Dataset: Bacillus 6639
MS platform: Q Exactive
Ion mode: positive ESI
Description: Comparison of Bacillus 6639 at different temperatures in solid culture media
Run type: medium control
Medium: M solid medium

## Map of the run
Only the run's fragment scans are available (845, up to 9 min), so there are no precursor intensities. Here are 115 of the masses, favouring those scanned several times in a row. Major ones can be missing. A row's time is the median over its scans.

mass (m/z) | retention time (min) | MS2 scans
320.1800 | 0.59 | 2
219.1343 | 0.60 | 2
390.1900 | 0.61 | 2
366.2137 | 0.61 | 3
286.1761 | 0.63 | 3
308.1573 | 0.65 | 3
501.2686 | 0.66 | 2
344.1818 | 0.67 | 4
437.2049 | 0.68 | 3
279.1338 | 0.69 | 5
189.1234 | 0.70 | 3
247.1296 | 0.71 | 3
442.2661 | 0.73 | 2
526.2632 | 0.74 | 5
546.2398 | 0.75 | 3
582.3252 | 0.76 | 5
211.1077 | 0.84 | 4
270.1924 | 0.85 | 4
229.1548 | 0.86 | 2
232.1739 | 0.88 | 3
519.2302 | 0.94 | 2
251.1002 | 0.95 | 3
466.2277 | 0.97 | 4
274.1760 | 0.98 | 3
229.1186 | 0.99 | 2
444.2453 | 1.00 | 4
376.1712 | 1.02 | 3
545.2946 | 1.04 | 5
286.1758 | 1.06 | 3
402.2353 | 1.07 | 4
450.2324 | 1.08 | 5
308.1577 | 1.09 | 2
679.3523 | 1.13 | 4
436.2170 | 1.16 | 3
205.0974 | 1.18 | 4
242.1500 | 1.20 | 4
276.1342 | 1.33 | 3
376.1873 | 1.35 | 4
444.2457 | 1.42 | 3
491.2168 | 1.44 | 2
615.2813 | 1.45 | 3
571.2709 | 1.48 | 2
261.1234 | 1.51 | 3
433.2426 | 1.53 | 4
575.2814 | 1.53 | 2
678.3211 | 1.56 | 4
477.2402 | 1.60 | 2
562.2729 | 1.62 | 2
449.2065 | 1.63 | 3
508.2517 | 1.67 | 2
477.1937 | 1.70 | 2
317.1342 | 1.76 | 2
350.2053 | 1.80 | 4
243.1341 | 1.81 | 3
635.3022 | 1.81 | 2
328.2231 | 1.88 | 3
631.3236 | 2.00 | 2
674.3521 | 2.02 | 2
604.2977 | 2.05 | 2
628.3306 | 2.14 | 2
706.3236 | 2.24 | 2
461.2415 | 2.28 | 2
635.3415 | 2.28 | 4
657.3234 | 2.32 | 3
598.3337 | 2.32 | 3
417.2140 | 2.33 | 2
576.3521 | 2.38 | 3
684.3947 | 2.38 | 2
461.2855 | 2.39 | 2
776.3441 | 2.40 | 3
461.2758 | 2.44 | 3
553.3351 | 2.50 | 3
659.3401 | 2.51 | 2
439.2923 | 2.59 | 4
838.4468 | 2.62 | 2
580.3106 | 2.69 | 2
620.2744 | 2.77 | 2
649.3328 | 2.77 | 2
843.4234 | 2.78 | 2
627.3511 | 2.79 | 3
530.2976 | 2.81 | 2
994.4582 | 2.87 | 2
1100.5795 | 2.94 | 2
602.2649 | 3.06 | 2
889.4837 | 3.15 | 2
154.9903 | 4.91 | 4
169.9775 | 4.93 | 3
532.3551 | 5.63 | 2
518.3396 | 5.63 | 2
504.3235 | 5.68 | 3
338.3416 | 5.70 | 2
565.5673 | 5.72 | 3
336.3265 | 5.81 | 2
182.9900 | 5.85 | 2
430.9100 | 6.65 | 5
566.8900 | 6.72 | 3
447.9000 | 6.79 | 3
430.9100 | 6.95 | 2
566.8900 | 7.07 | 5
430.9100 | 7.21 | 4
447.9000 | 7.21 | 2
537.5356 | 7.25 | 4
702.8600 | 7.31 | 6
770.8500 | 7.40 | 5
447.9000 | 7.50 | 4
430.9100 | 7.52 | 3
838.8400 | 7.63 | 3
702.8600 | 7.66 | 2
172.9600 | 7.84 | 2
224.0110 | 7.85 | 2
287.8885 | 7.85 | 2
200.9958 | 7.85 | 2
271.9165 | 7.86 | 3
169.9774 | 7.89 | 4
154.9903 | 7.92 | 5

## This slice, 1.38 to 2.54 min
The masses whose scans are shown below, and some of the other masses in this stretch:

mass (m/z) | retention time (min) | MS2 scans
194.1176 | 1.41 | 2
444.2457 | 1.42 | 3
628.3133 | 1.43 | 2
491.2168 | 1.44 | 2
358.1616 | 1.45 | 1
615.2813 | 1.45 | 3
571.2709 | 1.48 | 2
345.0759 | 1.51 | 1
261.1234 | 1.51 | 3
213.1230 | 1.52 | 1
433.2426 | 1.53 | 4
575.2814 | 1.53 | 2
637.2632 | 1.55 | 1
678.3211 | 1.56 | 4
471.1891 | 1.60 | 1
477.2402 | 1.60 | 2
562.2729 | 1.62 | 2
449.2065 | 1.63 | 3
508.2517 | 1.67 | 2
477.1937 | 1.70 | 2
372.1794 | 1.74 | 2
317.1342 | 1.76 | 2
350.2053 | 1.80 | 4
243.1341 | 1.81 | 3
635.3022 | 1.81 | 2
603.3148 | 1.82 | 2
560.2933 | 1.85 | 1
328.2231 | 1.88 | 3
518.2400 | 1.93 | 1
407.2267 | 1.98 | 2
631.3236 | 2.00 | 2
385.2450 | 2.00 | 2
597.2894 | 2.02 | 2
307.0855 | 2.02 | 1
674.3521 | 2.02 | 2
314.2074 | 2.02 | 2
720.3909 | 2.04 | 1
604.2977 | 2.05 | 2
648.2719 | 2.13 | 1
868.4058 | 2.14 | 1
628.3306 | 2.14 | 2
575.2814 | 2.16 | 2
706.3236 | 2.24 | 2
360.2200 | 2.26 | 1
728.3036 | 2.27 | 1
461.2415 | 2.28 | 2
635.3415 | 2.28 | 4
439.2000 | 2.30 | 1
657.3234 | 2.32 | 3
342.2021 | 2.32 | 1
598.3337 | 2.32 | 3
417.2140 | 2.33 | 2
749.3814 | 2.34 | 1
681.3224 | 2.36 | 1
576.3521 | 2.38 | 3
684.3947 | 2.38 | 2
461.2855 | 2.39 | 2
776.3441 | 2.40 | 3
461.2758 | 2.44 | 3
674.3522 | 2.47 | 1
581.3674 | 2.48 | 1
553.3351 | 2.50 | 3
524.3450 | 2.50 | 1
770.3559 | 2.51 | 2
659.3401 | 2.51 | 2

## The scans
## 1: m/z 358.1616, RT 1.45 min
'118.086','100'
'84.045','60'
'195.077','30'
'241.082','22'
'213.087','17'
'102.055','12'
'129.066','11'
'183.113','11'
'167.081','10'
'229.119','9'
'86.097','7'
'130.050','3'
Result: Best ion formula, uncertain: C15H24N3O7+. (p = 0.83).
Peaks:
84.045 = C4H6NO+
86.097 = C5H12N+
102.055 = C4H8NO2+
118.086 = C5H12NO2+
129.066 = C5H9N2O2+
167.081 = C8H11N2O2+
183.113 = C9H15N2O2+
195.077 = C9H11N2O3+
213.087 = C9H13N2O4+
229.119 = C10H17N2O4+
241.082 = C10H13N2O5+

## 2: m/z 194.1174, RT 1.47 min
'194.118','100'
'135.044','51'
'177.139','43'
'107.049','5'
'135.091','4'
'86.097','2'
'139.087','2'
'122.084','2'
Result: Best ion formula, uncertain: C11H16NO2+. The call may need more than this one scan. (p = 0.84).
Peaks:
107.049 = C7H7O+ (loss of C4H9NO)
135.044 = C8H7O2+ (loss of C3H9N)
194.118 = C11H16NO2+ (precursor)

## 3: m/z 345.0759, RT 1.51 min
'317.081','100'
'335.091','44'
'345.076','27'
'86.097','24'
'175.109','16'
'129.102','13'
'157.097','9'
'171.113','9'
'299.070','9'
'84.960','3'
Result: Precursor loses CO to 317.081. By mass alone: 86.097 C5H12N+. Commonly read as 86.097 (leucine or isoleucine immonium), though other structures fit. No confident formula. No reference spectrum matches.

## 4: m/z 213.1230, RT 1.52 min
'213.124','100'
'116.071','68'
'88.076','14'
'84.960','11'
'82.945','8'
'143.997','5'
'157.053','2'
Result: [M+H]+ of C10H16N2O3; a weak lead is Pro-Pro, O=C(O)C1CCCN1C(=O)C1CCCN1 or something close to it. (p = 0.56). Likely class: Carboxylic acids and derivatives. This scan alone may not settle the call.
Peaks:
88.076 = C4H10NO+
116.071 = C5H10NO2+ (loss of C5H7NO)
213.124 = C10H17N2O3+ (precursor)

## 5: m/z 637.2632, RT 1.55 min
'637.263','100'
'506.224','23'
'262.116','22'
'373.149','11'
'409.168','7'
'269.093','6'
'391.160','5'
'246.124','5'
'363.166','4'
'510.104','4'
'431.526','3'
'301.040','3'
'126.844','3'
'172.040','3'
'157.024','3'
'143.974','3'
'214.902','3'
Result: Likely formula C26H42N6O9S ([M+Na]+, ion C26H42N6NaO9S+). (p = 0.90). Likely class: Polypeptides. This ion alone may not settle the call.
Peaks:
157.024 = C5H5N2O4+
262.116 = C11H17N3NaO3+
637.263 = C26H42N6NaO9S+ (precursor)

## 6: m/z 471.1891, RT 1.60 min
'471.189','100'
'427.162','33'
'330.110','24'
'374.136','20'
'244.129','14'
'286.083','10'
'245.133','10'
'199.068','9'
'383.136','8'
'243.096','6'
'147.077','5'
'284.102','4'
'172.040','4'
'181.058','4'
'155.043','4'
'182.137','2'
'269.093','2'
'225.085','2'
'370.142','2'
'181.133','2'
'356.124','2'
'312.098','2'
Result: [M+Na]+ of C18H32N4O7S; probably CSCCC(NC(=O)C(NC(=O)C(N)C(C)O)C(C)O)C(=O)N1CCCC1C(=O)O or a near isomer. (p = 0.73). Likely class: Carboxylic acids and derivatives.
Peaks:
147.077 = C5H11N2O3+
155.043 = C4H8N2NaO3+
181.058 = C6H10N2NaO3+
181.133 = C10H17N2O+
225.085 = C8H14N2NaO4+
244.129 = C10H18N3O4+
284.102 = C15H14N3O3+
286.083 = C9H17N3NaO4S+
312.098 = C11H19N3NaO4S+
330.110 = C11H21N3NaO5S+
356.124 = C13H23N3NaO5S+
374.136 = C13H25N3NaO6S+ (loss of C5H7NO)
383.136 = C14H24N4NaO5S+ (loss of C4H8O2)
471.189 = C18H32N4NaO7S+ (precursor)

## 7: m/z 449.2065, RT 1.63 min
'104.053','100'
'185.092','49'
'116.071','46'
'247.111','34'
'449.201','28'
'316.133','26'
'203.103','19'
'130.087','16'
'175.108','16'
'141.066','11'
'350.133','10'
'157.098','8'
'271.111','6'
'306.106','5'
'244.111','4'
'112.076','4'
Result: Elutes with scan 6, and together they fit one molecule, C18H32N4O7S, as [M+Na]+ there and [M+H]+ here. [M+H]+ of C18H32N4O7S; a weak lead is CSCCC(NC(=O)C(NC(=O)C(N)C(C)O)C(C)O)C(=O)N1CCCC1C(=O)O or something close to it. (p = 0.54).
Peaks:
104.053 = C4H10NS+
116.071 = C5H10NO2+
130.087 = C6H12NO2+
141.066 = C6H9N2O2+
157.098 = C7H13N2O2+
175.108 = C7H15N2O3+
185.092 = C8H13N2O3+
203.103 = C8H15N2O4+
247.111 = C10H19N2O3S+
271.111 = C12H19N2O3S+
316.133 = C13H22N3O4S+

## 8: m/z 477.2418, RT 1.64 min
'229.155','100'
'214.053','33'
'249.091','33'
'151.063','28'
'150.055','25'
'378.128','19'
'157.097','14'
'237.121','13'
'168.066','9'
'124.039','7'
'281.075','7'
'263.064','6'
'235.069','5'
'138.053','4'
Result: By mass alone: 168.066 C8H10NO3+, 157.097 C7H13N2O2+, 124.039 C6H6NO2+. No confident formula. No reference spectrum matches.

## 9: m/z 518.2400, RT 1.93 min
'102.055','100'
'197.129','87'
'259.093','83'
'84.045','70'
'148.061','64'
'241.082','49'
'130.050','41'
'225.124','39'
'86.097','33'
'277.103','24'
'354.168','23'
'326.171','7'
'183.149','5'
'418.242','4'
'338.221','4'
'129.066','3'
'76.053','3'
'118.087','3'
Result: By mass alone: 130.050 C5H8NO3+, 102.055 C4H8NO2+, 86.097 C5H12N+, 84.045 C4H6NO+. Commonly read as 86.097 (leucine or isoleucine immonium), 84.045 (glutamate or glutamine fragment), though other structures fit. No confident formula. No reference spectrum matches.

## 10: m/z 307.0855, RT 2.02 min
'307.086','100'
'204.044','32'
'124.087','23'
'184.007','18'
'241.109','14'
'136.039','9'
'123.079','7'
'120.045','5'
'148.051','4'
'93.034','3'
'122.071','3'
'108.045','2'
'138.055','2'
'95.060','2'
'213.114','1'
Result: Likely Cc1cc(C)nc(NS(=O)(=O)c2ccc(NC=O)cc2)n1 (C13H14N4O3S, [M+H]+). (p = 0.73).
Peaks:
93.034 = C6H5O+
95.060 = C5H7N2+
108.045 = C6H6NO+
120.045 = C7H6NO+ (*c1ccc(NC=O)cc1)
122.071 = C6H8N3+ (*Nc1nc(C)cc(C)n1)
123.079 = C6H9N3+•
124.087 = C6H10N3+ (*Nc1nc(C)cc(C)n1)
136.039 = C7H6NO2+
138.055 = C7H8NO2+
148.051 = C7H6N3O+
184.007 = C7H6NO3S+ (*S(=O)(=O)c1ccc(NC=O)cc1)
204.044 = C6H10N3O3S+
213.114 = C12H13N4+ (loss of CH2O3S)
241.109 = C13H13N4O+ (loss of H2O2S)
307.086 = C13H15N4O3S+ (precursor)
Structure candidates for C13H14N4O3S [M+H]+, most likely first:
Cc1cc(C)nc(NS(=O)(=O)c2ccc(NC=O)cc2)n1 73%
other 27%

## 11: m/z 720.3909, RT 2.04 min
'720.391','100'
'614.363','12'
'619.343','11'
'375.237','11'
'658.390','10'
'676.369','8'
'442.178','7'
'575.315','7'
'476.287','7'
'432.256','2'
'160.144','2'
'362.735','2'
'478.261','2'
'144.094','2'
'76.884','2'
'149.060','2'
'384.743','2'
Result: Likely formula C32H55N7O10 ([M+Na]+, ion C32H55N7NaO10+). (p = 0.86). Likely class: Polypeptides. This scan alone may not settle the call.
Peaks:
144.094 = C11H12+•
149.060 = C9H9O2+
160.144 = C7H18N3O+
575.315 = C26H44N6NaO7+
658.390 = C31H53N7NaO7+ (loss of CH2O3)
720.391 = C32H55N7NaO10+ (precursor)

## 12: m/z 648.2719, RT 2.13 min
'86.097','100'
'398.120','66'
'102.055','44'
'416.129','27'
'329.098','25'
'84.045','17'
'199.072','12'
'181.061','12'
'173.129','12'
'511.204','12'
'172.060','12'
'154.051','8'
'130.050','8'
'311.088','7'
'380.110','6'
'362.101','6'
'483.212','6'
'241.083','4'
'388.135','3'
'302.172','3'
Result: Likely formula C26H41N5O14 ([M+H]+, ion C26H42N5O14+). (p = 0.76).
Peaks:
84.045 = C4H6NO+
86.097 = C5H12N+
102.055 = C4H8NO2+
130.050 = C5H8NO3+
154.051 = C7H8NO3+
172.060 = C7H10NO4+
173.129 = C8H17N2O2+
181.061 = C8H9N2O3+
199.072 = C8H11N2O4+
311.088 = C13H15N2O7+
380.110 = C16H18N3O8+
398.120 = C16H20N3O9+
416.129 = C16H22N3O10+

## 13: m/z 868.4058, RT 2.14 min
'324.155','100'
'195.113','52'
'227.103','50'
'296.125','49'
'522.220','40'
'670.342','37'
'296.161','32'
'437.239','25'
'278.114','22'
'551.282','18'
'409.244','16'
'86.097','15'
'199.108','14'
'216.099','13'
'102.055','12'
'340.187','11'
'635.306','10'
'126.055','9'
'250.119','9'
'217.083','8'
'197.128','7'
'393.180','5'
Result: Likely formula C37H57N9O15 ([M+H]+, ion C37H58N9O15+). (p = 0.81).
Peaks:
86.097 = C5H12N+
102.055 = C4H8NO2+
126.055 = C6H8NO2+
195.113 = C10H15N2O2+
197.128 = C10H17N2O2+
199.108 = C9H15N2O3+
227.103 = C10H15N2O4+
250.119 = C12H16N3O3+

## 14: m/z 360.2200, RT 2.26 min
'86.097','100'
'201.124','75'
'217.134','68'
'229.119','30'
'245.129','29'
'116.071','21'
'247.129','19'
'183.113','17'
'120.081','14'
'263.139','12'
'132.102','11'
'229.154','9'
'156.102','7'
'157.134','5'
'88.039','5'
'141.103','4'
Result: By mass alone: 156.102 C8H14NO2+, 120.081 C8H10N+, 116.071 C5H10NO2+, 86.097 C5H12N+. Commonly read as 86.097 (leucine or isoleucine immonium), though other structures fit. No confident formula. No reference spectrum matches.

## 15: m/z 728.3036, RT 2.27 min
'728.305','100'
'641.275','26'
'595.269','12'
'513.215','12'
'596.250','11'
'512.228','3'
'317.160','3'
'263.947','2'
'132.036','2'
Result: Likely formula C32H47N7O9S ([M+Na]+, ion C32H47N7NaO9S+). This ion alone may not settle the call. (p = 0.89)

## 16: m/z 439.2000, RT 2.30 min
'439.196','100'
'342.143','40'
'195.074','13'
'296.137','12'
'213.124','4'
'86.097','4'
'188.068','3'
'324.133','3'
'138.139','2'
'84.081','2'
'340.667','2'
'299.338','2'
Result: By mass alone: 86.097 C5H12N+, 84.081 C5H10N+. No confident formula. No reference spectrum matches.

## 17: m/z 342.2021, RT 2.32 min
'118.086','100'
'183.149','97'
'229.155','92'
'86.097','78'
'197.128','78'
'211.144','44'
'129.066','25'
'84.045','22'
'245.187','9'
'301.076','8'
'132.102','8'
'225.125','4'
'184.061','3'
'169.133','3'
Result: Likely formula C16H27N3O5 ([M+H]+, ion C16H28N3O5+). (p = 0.71).
Peaks:
84.045 = C4H6NO+
86.097 = C5H12N+
118.086 = C5H12NO2+
129.066 = C5H9N2O2+
132.102 = C6H14NO2+
183.149 = C10H19N2O+
197.128 = C10H17N2O2+
211.144 = C11H19N2O2+
229.155 = C11H21N2O3+
245.187 = C12H25N2O3+ (loss of C4H3NO2)

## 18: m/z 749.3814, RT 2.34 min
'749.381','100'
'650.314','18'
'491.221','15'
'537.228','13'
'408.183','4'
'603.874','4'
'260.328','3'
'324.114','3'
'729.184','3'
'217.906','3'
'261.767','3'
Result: Likely formula C32H54N8O11 ([M+Na]+, ion C32H54N8NaO11+). This ion alone may not settle the call. (p = 0.89)

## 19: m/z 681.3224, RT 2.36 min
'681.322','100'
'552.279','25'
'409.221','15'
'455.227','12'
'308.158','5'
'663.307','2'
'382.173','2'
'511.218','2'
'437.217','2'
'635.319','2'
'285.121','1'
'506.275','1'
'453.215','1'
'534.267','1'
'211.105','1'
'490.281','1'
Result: [M+Na]+ of C32H46N6O9; a weak lead is CC(NC(=O)C(N)C(C)C)C(=O)N1CCCC1C(=O)NC(Cc1ccccc1)C(=O)N1CCCC1C(=O)NC(CCC(=O)O)C(=O)O or something close to it. (p = 0.51).
Peaks:
285.121 = C14H18N2NaO3+
552.279 = C27H39N5NaO6+
635.319 = C31H44N6NaO7+ (loss of CH2O2)
681.322 = C32H46N6NaO9+ (precursor)
Structure candidates for C32H46N6O9 [M+Na]+, most likely first:
CC(NC(=O)C(N)C(C)C)C(=O)N1CCCC1C(=O)NC(Cc1ccccc1)C(=O)N1CCCC1C(=O)NC(CCC(=O)O)C(=O)O 35%
other 65%

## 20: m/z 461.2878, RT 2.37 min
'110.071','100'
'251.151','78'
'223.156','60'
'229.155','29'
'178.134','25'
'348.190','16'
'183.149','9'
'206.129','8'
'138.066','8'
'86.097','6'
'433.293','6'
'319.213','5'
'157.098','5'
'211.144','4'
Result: By mass alone: 138.066 C6H8N3O+, 86.097 C5H12N+. No confident formula. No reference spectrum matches.

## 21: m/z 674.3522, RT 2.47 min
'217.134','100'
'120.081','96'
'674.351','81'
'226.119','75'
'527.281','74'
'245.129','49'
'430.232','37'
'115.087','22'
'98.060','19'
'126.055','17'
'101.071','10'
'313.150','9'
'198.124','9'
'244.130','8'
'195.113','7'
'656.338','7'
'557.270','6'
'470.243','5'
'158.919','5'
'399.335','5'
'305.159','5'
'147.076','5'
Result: [M+H]+ of C32H47N7O9; probably CC(C)C(NC(=O)C(CO)NC(=O)C(CCC(N)=O)NC(=O)C1CCCN1C(=O)C1CCCN1C(=O)C(N)Cc1ccccc1)C(=O)O or a near isomer. (p = 0.74).
Peaks:
98.060 = C5H8NO+
101.071 = C4H9N2O+
115.087 = C5H11N2O+
120.081 = C8H10N+
126.055 = C6H8NO2+
147.076 = C5H11N2O3+
195.113 = C10H15N2O2+
198.124 = C9H16N3O2+
217.134 = C13H17N2O+
226.119 = C10H16N3O3+
245.129 = C14H17N2O2+
305.159 = C14H25O7+
470.243 = C29H32N3O3+
527.281 = C23H39N6O8+
557.270 = C27H37N6O7+
656.338 = C32H46N7O8+ (loss of H2O)
674.351 = C32H48N7O9+ (precursor)

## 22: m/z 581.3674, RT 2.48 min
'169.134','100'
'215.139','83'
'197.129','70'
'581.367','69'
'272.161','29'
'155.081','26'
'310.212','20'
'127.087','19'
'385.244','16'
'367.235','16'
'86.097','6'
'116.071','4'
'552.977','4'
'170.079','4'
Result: [M+H]+ of C28H48N6O7; a weak lead is CC(C)CC(NC(=O)C(NC(=O)C1CCCN1)C(C)C)C(=O)NCC(=O)N1CCCC1C(=O)NC(C(=O)O)C(C)C or something close to it. (p = 0.51).
Peaks:
86.097 = C5H12N+
116.071 = C5H10NO2+
127.087 = C6H11N2O+
155.081 = C7H11N2O2+
169.134 = C9H17N2O+
197.129 = C10H17N2O2+
215.139 = C10H19N2O3+
272.161 = C12H22N3O4+
310.212 = C16H28N3O3+
367.235 = C18H31N4O4+
385.244 = C18H33N4O5+
581.367 = C28H49N6O7+ (precursor)
Structure candidates for C28H48N6O7 [M+H]+, most likely first:
CC(C)CC(NC(=O)C(NC(=O)C1CCCN1)C(C)C)C(=O)NCC(=O)N1CCCC1C(=O)NC(C(=O)O)C(C)C 42%
other 58%

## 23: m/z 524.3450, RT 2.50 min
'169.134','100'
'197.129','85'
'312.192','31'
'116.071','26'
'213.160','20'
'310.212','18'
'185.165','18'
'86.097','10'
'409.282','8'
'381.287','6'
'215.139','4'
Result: [M+H]+ of C26H45N5O6; a weak lead is CC(C)CC(NC(=O)C(N)C(C)C)C(=O)N1CCCC1C(=O)NC(C(=O)N1CCCC1C(=O)O)C(C)C or something close to it. (p = 0.59). Likely class: Polypeptides.
Peaks:
86.097 = C5H12N+
116.071 = C5H10NO2+
169.134 = C9H17N2O+
185.165 = C10H21N2O+
197.129 = C10H17N2O2+
213.160 = C11H21N2O2+
215.139 = C10H19N2O3+
310.212 = C16H28N3O3+
312.192 = C15H26N3O4+
381.287 = C20H37N4O3+
409.282 = C21H37N4O4+

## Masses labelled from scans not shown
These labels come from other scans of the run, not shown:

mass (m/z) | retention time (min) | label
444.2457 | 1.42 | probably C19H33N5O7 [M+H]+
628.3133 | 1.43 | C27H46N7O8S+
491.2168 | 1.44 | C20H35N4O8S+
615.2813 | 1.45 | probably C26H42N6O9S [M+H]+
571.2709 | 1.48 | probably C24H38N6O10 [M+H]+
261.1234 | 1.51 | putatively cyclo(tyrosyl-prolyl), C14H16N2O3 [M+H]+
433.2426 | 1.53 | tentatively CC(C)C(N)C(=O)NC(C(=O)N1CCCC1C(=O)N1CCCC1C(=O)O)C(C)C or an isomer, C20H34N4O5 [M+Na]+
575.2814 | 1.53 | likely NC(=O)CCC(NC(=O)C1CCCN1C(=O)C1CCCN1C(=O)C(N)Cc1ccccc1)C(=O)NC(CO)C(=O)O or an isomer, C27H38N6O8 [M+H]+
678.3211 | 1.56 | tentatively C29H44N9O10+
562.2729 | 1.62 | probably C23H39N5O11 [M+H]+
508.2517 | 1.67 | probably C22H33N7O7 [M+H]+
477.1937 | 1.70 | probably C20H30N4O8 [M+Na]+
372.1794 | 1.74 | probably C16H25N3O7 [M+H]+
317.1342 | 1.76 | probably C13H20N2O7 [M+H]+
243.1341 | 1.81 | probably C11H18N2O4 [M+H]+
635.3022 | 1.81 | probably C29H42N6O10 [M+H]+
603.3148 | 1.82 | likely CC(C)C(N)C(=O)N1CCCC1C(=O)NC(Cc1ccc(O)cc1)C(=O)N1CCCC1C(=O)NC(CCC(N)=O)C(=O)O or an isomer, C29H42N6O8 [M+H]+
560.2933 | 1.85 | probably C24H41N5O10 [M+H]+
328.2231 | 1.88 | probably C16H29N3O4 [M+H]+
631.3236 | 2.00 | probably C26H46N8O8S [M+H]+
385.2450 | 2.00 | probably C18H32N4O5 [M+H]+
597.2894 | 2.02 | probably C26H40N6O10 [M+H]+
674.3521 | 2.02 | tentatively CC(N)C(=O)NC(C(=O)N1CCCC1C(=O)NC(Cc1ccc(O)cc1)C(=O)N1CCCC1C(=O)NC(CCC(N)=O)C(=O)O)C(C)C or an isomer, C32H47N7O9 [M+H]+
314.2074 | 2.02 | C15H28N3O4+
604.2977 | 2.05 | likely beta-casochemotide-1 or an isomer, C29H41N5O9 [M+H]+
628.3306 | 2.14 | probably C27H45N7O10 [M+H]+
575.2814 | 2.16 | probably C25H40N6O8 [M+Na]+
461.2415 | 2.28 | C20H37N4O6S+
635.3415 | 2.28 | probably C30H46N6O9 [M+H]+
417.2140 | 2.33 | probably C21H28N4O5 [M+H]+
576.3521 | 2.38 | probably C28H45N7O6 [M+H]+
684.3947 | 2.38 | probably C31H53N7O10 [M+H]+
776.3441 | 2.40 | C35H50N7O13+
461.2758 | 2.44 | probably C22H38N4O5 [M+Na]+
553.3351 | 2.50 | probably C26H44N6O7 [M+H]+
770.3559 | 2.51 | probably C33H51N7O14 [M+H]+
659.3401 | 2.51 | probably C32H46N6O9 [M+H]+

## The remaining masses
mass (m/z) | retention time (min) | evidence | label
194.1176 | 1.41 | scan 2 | tentatively C11H16NO2+
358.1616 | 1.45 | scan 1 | tentatively C15H24N3O7+
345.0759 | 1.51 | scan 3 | unknown
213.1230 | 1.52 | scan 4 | tentatively Pro-Pro or an isomer, C10H16N2O3 [M+H]+
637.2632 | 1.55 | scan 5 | probably C26H42N6O9S [M+Na]+
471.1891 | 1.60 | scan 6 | likely CSCCC(NC(=O)C(NC(=O)C(N)C(C)O)C(C)O)C(=O)N1CCCC1C(=O)O or an isomer, C18H32N4O7S [M+Na]+
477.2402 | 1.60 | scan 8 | unknown
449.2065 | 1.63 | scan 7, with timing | probably [M+H]+ of the molecule that gives 471.1891 (C18H32N4O7S)
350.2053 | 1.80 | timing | probably [M+Na]+ of the molecule that gives 328.2231 (C16H29N3O4)
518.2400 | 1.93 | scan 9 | unknown
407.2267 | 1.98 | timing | probably [M+Na]+ of the molecule that gives 385.2450 (C18H32N4O5)
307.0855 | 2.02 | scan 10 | likely Cc1cc(C)nc(NS(=O)(=O)c2ccc(NC=O)cc2)n1, C13H14N4O3S [M+H]+
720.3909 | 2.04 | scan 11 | probably C32H55N7O10 [M+Na]+
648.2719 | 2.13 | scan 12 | probably C26H41N5O14 [M+H]+
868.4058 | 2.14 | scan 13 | probably C37H57N9O15 [M+H]+
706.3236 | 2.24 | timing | probably [M+H]+ of the molecule that gives 728.3036 (C32H47N7O9S)
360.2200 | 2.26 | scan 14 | unknown
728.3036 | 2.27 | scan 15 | probably C32H47N7O9S [M+Na]+
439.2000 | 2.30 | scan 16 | unknown
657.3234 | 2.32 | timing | probably [M+Na]+ of the molecule that gives 635.3415 (C30H46N6O9)
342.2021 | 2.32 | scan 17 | probably C16H27N3O5 [M+H]+
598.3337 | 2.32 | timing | probably [M+Na]+ of the molecule that gives 576.3521 (C28H45N7O6)
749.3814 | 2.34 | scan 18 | probably C32H54N8O11 [M+Na]+
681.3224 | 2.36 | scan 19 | tentatively CC(NC(=O)C(N)C(C)C)C(=O)N1CCCC1C(=O)NC(Cc1ccccc1)C(=O)N1CCCC1C(=O)NC(CCC(=O)O)C(=O)O or an isomer, C32H46N6O9 [M+Na]+
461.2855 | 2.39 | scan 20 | unknown
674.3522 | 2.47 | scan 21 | likely CC(C)C(NC(=O)C(CO)NC(=O)C(CCC(N)=O)NC(=O)C1CCCN1C(=O)C1CCCN1C(=O)C(N)Cc1ccccc1)C(=O)O or an isomer, C32H47N7O9 [M+H]+
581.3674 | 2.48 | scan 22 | tentatively CC(C)CC(NC(=O)C(NC(=O)C1CCCN1)C(C)C)C(=O)NCC(=O)N1CCCC1C(=O)NC(C(=O)O)C(C)C or an isomer, C28H48N6O7 [M+H]+
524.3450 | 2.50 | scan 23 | tentatively CC(C)CC(NC(=O)C(N)C(C)C)C(=O)N1CCCC1C(=O)NC(C(=O)N1CCCC1C(=O)O)C(C)C or an isomer, C26H45N5O6 [M+H]+

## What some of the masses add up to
- At 1.60 min, 2 masses probably come from one molecule, likely CSCCC(NC(=O)C(NC(=O)C(N)C(C)O)C(C)O)C(=O)N1CCCC1C(=O)O or an isomer (C18H32N4O7S): 471.1891 [M+Na]+ and 449.2065 [M+H]+.
- At 1.88 min, 2 masses probably come from one molecule, C16H29N3O4: 328.2231 [M+H]+ and 350.2053 [M+Na]+.
- At 2.00 min, 2 masses probably come from one molecule, C18H32N4O5: 385.2450 [M+H]+ and 407.2267 [M+Na]+.
- At 2.27 min, 2 masses probably come from one molecule, C32H47N7O9S: 728.3036 [M+Na]+ and 706.3236 [M+H]+.
- At 2.28 min, 2 masses probably come from one molecule, C30H46N6O9: 635.3415 [M+H]+ and 657.3234 [M+Na]+.
- At 2.38 min, 2 masses probably come from one molecule, C28H45N7O6: 576.3521 [M+H]+ and 598.3337 [M+Na]+.